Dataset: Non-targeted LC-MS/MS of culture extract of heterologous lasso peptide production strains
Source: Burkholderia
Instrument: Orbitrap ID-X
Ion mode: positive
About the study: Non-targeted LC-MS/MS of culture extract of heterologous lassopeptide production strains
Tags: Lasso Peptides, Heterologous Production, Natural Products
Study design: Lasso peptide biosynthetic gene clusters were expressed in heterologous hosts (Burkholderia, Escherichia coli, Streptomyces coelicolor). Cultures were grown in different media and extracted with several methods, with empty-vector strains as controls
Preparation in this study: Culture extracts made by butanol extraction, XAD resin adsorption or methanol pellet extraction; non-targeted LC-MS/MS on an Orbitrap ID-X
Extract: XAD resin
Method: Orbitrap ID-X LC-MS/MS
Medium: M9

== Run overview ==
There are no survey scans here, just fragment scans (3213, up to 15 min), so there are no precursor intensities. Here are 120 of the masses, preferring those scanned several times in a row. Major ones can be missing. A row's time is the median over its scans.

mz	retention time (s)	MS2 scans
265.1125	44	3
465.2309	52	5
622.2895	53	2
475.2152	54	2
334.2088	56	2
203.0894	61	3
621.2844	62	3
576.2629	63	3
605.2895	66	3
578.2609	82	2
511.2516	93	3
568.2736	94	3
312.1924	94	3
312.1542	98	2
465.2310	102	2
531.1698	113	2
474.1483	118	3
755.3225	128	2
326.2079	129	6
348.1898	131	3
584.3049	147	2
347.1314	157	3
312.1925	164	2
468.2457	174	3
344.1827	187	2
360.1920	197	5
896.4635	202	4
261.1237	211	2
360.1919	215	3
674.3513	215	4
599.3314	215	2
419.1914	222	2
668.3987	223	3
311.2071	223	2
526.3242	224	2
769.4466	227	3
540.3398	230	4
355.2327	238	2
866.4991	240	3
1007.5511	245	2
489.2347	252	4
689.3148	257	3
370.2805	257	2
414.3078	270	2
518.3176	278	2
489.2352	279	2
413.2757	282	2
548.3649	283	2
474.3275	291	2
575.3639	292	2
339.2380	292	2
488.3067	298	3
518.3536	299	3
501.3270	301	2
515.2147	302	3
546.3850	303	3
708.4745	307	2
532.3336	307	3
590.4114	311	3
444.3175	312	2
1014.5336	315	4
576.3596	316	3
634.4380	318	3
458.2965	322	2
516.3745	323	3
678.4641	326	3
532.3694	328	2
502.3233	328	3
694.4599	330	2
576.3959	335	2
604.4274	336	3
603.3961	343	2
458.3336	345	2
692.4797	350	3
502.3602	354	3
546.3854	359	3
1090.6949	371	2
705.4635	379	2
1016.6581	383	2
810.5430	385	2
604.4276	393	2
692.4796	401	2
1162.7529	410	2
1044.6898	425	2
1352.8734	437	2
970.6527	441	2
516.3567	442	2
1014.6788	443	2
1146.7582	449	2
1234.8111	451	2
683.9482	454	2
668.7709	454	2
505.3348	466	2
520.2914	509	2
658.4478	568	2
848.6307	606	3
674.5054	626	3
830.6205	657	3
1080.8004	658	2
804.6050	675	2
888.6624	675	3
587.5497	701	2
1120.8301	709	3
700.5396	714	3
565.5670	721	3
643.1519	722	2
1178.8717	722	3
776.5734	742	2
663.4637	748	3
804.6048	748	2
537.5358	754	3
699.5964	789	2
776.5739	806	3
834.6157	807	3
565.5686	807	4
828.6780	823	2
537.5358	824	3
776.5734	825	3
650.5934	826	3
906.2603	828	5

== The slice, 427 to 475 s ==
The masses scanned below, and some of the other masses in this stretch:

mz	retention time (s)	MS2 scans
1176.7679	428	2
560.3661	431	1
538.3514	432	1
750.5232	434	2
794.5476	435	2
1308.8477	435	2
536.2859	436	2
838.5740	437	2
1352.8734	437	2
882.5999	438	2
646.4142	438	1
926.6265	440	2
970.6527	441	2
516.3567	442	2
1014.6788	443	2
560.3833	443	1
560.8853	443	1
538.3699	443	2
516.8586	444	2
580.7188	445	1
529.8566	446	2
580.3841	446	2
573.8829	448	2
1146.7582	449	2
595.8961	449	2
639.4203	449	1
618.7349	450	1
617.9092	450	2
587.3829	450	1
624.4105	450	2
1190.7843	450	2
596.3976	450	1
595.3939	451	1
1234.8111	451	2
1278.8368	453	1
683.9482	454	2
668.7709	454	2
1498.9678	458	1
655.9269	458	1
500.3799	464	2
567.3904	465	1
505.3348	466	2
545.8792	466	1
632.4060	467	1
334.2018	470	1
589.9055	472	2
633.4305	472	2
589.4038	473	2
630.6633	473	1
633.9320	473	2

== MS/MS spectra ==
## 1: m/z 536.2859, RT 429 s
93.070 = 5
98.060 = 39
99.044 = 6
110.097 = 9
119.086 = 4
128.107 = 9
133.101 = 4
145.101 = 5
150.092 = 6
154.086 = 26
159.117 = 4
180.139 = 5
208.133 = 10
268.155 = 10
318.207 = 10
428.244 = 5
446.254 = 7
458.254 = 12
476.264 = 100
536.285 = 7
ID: The ion is C28H42NO9+.
Peak assignments:
  93.070 C7H9+
  98.060 C5H8NO+
  99.044 C5H7O2+
  110.097 C7H12N+
  119.086 C9H11+
  128.107 C7H14NO+
  145.101 C11H13+
  150.092 C9H12NO+
  154.086 C8H12NO2+
  159.117 C12H15+
  180.139 C11H18NO+
  208.133 C12H18NO2+
  268.155 C14H22NO4+
  318.207 C19H28NO3+
  428.244 C25H34NO5+
  446.254 C25H36NO6+
  458.254 C26H36NO6+
  476.264 C26H38NO7+
  536.285 C28H42NO9+ precursor

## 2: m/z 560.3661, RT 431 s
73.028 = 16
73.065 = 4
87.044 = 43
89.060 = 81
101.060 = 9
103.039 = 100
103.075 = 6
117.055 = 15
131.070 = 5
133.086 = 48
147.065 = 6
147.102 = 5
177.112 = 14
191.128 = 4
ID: Ion C25H54NO12+, likely [M+NH4]+ of C25H50O12; structure open.
Peak assignments:
  73.028 C3H5O2+
  73.065 C4H9O+
  87.044 C4H7O2+
  89.060 C4H9O2+
  101.060 C5H9O2+
  103.039 C4H7O3+
  103.075 C5H11O2+
  117.055 C5H9O3+
  131.070 C6H11O3+
  147.065 C6H11O4+
  147.102 C7H15O3+
  191.128 C9H19O4+
Chance of each structure for C25H50O12 [M+NH4]+:
  COCCOCCOCCOCCOCCOCCOCCOCCOCCOCC(=O)OC(C)(C)C: 23%
  CC(C)(C)OC(=O)CCOCCOCCOCCOCCOCCOCCOCCOCCOCCO: 17%
  COC(=O)CCOCCOCCOCCOCCOCCOCCOCCOCCOCCOC(C)C: 6%
  something else: 54%

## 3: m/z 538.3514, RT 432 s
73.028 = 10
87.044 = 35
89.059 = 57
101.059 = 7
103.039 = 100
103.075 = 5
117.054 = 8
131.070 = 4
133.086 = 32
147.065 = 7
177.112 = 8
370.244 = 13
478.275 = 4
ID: Candidate ion formulas, none certain: C26H53NO8P+ 0.76. The first would be C26H52NO8P as [M+H]+. Under C26H53NO8P+: fragment formulas: 147.065 C6H11O4+, 131.070 C6H11O3+, 117.054 C5H9O3+, 103.075 C5H11O2+, 103.039 C4H7O3+, 101.059 C5H9O2+, 89.059 C4H9O2+, 87.044 C4H7O2+, 73.028 C3H5O2+.

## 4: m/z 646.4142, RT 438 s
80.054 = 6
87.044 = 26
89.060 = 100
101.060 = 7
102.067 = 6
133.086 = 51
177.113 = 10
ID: Low-mass fragments fit 101.060 C5H9O2+, 89.060 C4H9O2+, 87.044 C4H7O2+. Possible markers: 89.060 (polyethylene glycol unit).

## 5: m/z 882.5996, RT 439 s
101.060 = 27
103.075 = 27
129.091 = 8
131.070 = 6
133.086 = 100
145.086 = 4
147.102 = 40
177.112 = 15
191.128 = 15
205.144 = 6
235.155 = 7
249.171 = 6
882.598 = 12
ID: Best ion formula, uncertain: C41H88NO18+.
Peak assignments:
  101.060 C5H9O2+
  103.075 C5H11O2+
  129.091 C7H13O2+
  131.070 C6H11O3+
  145.086 C7H13O3+
  147.102 C7H15O3+
  191.128 C9H19O4+
  205.144 C10H21O4+
  235.155 C11H23O5+
  882.598 C41H88NO18+ precursor

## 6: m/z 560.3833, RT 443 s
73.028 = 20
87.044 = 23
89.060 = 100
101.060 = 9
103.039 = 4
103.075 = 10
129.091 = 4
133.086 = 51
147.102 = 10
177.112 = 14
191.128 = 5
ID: Low-mass fragments fit 147.102 C7H15O3+, 103.075 C5H11O2+, 101.060 C5H9O2+, 89.060 C4H9O2+, 87.044 C4H7O2+, 73.028 C3H5O2+. Possible markers: 89.060 (polyethylene glycol unit).

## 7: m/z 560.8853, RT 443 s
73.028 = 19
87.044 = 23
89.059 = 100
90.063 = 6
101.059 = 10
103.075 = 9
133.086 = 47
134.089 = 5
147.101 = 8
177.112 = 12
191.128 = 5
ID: Low-mass fragments fit 147.101 C7H15O3+, 103.075 C5H11O2+, 101.059 C5H9O2+, 89.059 C4H9O2+, 87.044 C4H7O2+, 73.028 C3H5O2+. Possible markers: 89.059 (polyethylene glycol unit).

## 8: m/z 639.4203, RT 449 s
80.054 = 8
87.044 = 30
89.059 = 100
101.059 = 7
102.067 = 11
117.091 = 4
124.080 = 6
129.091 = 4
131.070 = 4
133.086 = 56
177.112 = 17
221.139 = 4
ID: Low-mass fragments fit 101.059 C5H9O2+, 89.059 C4H9O2+, 87.044 C4H7O2+. Possible markers: 89.059 (polyethylene glycol unit).

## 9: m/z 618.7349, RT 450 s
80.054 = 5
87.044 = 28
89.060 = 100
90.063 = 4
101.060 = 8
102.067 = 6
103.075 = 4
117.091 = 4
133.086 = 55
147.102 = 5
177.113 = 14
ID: Low-mass fragments fit 147.102 C7H15O3+, 101.060 C5H9O2+, 89.060 C4H9O2+, 87.044 C4H7O2+. Possible markers: 89.060 (polyethylene glycol unit).

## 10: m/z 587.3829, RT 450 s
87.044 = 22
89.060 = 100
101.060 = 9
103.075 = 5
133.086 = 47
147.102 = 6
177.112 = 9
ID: Low-mass fragments fit 147.102 C7H15O3+, 103.075 C5H11O2+, 101.060 C5H9O2+, 89.060 C4H9O2+, 87.044 C4H7O2+. Possible markers: 89.060 (polyethylene glycol unit). Candidate ion formulas, none certain: C30H56N2O7P+ 0.39.

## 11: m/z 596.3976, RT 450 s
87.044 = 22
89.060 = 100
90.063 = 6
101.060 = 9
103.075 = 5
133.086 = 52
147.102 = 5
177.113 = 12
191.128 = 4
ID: Low-mass fragments fit 101.060 C5H9O2+, 89.060 C4H9O2+, 87.044 C4H7O2+. Possible markers: 89.060 (polyethylene glycol unit).

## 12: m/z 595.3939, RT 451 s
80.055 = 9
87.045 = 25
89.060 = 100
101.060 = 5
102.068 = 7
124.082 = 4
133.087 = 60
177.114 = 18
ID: Low-mass fragments fit 89.060 C4H9O2+, 87.045 C4H7O2+. Possible markers: 89.060 (polyethylene glycol unit).

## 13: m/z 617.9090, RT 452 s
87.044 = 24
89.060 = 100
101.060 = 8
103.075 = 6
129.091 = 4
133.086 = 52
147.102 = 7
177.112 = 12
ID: Low-mass fragments fit 147.102 C7H15O3+, 103.075 C5H11O2+, 101.060 C5H9O2+, 89.060 C4H9O2+, 87.044 C4H7O2+. Possible markers: 89.060 (polyethylene glycol unit).

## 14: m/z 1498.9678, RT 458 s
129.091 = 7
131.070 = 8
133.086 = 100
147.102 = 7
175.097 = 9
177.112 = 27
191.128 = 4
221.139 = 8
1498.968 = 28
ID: Low-mass fragments fit 147.102 C7H15O3+, 131.070 C6H11O3+, 129.091 C7H13O2+.

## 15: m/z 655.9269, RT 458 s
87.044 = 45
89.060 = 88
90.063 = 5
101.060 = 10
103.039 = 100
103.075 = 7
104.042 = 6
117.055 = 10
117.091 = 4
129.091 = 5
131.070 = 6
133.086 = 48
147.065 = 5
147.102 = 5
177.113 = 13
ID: Low-mass fragments fit 147.065 C6H11O4+, 131.070 C6H11O3+, 129.091 C7H13O2+, 117.055 C5H9O3+, 103.075 C5H11O2+, 103.039 C4H7O3+, 101.060 C5H9O2+, 89.060 C4H9O2+, 87.044 C4H7O2+. Possible markers: 89.060 (polyethylene glycol unit).

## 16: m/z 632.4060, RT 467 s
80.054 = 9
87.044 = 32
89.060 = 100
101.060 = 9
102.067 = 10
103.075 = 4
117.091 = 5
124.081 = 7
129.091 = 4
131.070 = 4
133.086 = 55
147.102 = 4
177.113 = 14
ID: Low-mass fragments fit 101.060 C5H9O2+, 89.060 C4H9O2+, 87.044 C4H7O2+. Possible markers: 89.060 (polyethylene glycol unit).

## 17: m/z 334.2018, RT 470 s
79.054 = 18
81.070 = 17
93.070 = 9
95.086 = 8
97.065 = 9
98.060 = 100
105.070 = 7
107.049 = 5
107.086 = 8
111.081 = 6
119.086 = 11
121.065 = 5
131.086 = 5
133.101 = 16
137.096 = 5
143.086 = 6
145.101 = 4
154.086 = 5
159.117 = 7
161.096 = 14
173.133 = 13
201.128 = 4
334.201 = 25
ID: The ion is C19H28NO4+.
Peak assignments:
  79.054 C6H7+
  81.070 C6H9+
  93.070 C7H9+
  95.086 C7H11+
  97.065 C6H9O+
  98.060 C5H8NO+
  105.070 C8H9+
  107.049 C7H7O+
  107.086 C8H11+
  111.081 C7H11O+
  119.086 C9H11+
  121.065 C8H9O+
  131.086 C10H11+
  137.096 C9H13O+
  143.086 C11H11+
  145.101 C11H13+
  154.086 C8H12NO2+
  159.117 C12H15+
  161.096 C11H13O+
  173.133 C13H17+
  201.128 C14H17O+
  334.201 C19H28NO4+ precursor

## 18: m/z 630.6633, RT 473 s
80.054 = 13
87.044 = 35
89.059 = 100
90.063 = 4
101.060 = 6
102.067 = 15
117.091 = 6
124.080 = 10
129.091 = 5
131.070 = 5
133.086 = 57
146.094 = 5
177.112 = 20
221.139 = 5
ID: Low-mass fragments fit 117.091 C6H13O2+, 101.060 C5H9O2+, 89.059 C4H9O2+, 87.044 C4H7O2+. Possible markers: 89.059 (polyethylene glycol unit).

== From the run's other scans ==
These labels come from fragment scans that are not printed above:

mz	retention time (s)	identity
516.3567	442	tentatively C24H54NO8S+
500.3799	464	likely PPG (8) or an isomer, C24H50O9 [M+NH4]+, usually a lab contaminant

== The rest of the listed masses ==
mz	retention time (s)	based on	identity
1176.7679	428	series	probably a PEG-type polymer or detergent, one of a series 44.026 Da apart in neutral mass
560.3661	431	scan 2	probably C25H50O12 [M+NH4]+
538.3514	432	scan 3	unknown
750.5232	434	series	probably a PEG-type polymer or detergent, one of a series 44.026 Da apart in neutral mass
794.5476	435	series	probably a PEG-type polymer or detergent, one of a series 44.026 Da apart in neutral mass
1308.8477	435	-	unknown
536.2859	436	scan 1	C28H42NO9+
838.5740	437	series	probably a PEG-type polymer or detergent, one of a series 44.026 Da apart in neutral mass
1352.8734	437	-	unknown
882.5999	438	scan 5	tentatively C41H88NO18+, in a PEG-type series, so probably a contaminant
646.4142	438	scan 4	unknown
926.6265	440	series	probably a PEG-type polymer or detergent, one of a series 44.026 Da apart in neutral mass
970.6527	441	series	probably a PEG-type polymer or detergent, one of a series 44.026 Da apart in neutral mass
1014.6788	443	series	probably a PEG-type polymer or detergent, one of a series 44.026 Da apart in neutral mass
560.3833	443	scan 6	unknown
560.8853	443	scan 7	unknown
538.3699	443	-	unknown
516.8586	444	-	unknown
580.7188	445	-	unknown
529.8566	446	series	probably a PEG-type polymer or detergent, one of a series 44.026 Da apart in neutral mass
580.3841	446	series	probably a PEG-type polymer or detergent, one of a series 44.026 Da apart in neutral mass
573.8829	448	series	probably a PEG-type polymer or detergent, one of a series 44.026 Da apart in neutral mass
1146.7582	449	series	probably a PEG-type polymer or detergent, one of a series 44.026 Da apart in neutral mass
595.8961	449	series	probably a PEG-type polymer or detergent, one of a series 44.026 Da apart in neutral mass
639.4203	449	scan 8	unknown
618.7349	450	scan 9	unknown
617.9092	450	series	probably a PEG-type polymer or detergent, one of a series 44.026 Da apart in neutral mass
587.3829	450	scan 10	unknown
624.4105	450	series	probably a PEG-type polymer or detergent, one of a series 44.026 Da apart in neutral mass
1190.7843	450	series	probably a PEG-type polymer or detergent, one of a series 44.026 Da apart in neutral mass
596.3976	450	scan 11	unknown
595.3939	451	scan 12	unknown
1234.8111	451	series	probably a PEG-type polymer or detergent, one of a series 44.026 Da apart in neutral mass
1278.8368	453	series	probably a PEG-type polymer or detergent, one of a series 44.026 Da apart in neutral mass
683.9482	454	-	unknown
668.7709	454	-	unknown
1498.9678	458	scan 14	unknown
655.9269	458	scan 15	unknown
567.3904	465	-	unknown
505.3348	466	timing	probably [M+Na]+ of the molecule that gives 500.3799 (likely PPG (8) or an isomer), usually a lab contaminant
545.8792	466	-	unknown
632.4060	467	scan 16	unknown
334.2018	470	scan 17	C19H28NO4+
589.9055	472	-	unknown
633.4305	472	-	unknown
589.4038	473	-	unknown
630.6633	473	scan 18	unknown
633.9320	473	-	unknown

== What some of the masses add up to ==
- At 464 s, 2 masses probably come from one molecule, likely PPG (8) or an isomer (C24H50O9), usually a lab contaminant: 500.3799 [M+NH4]+ and 505.3348 [M+Na]+.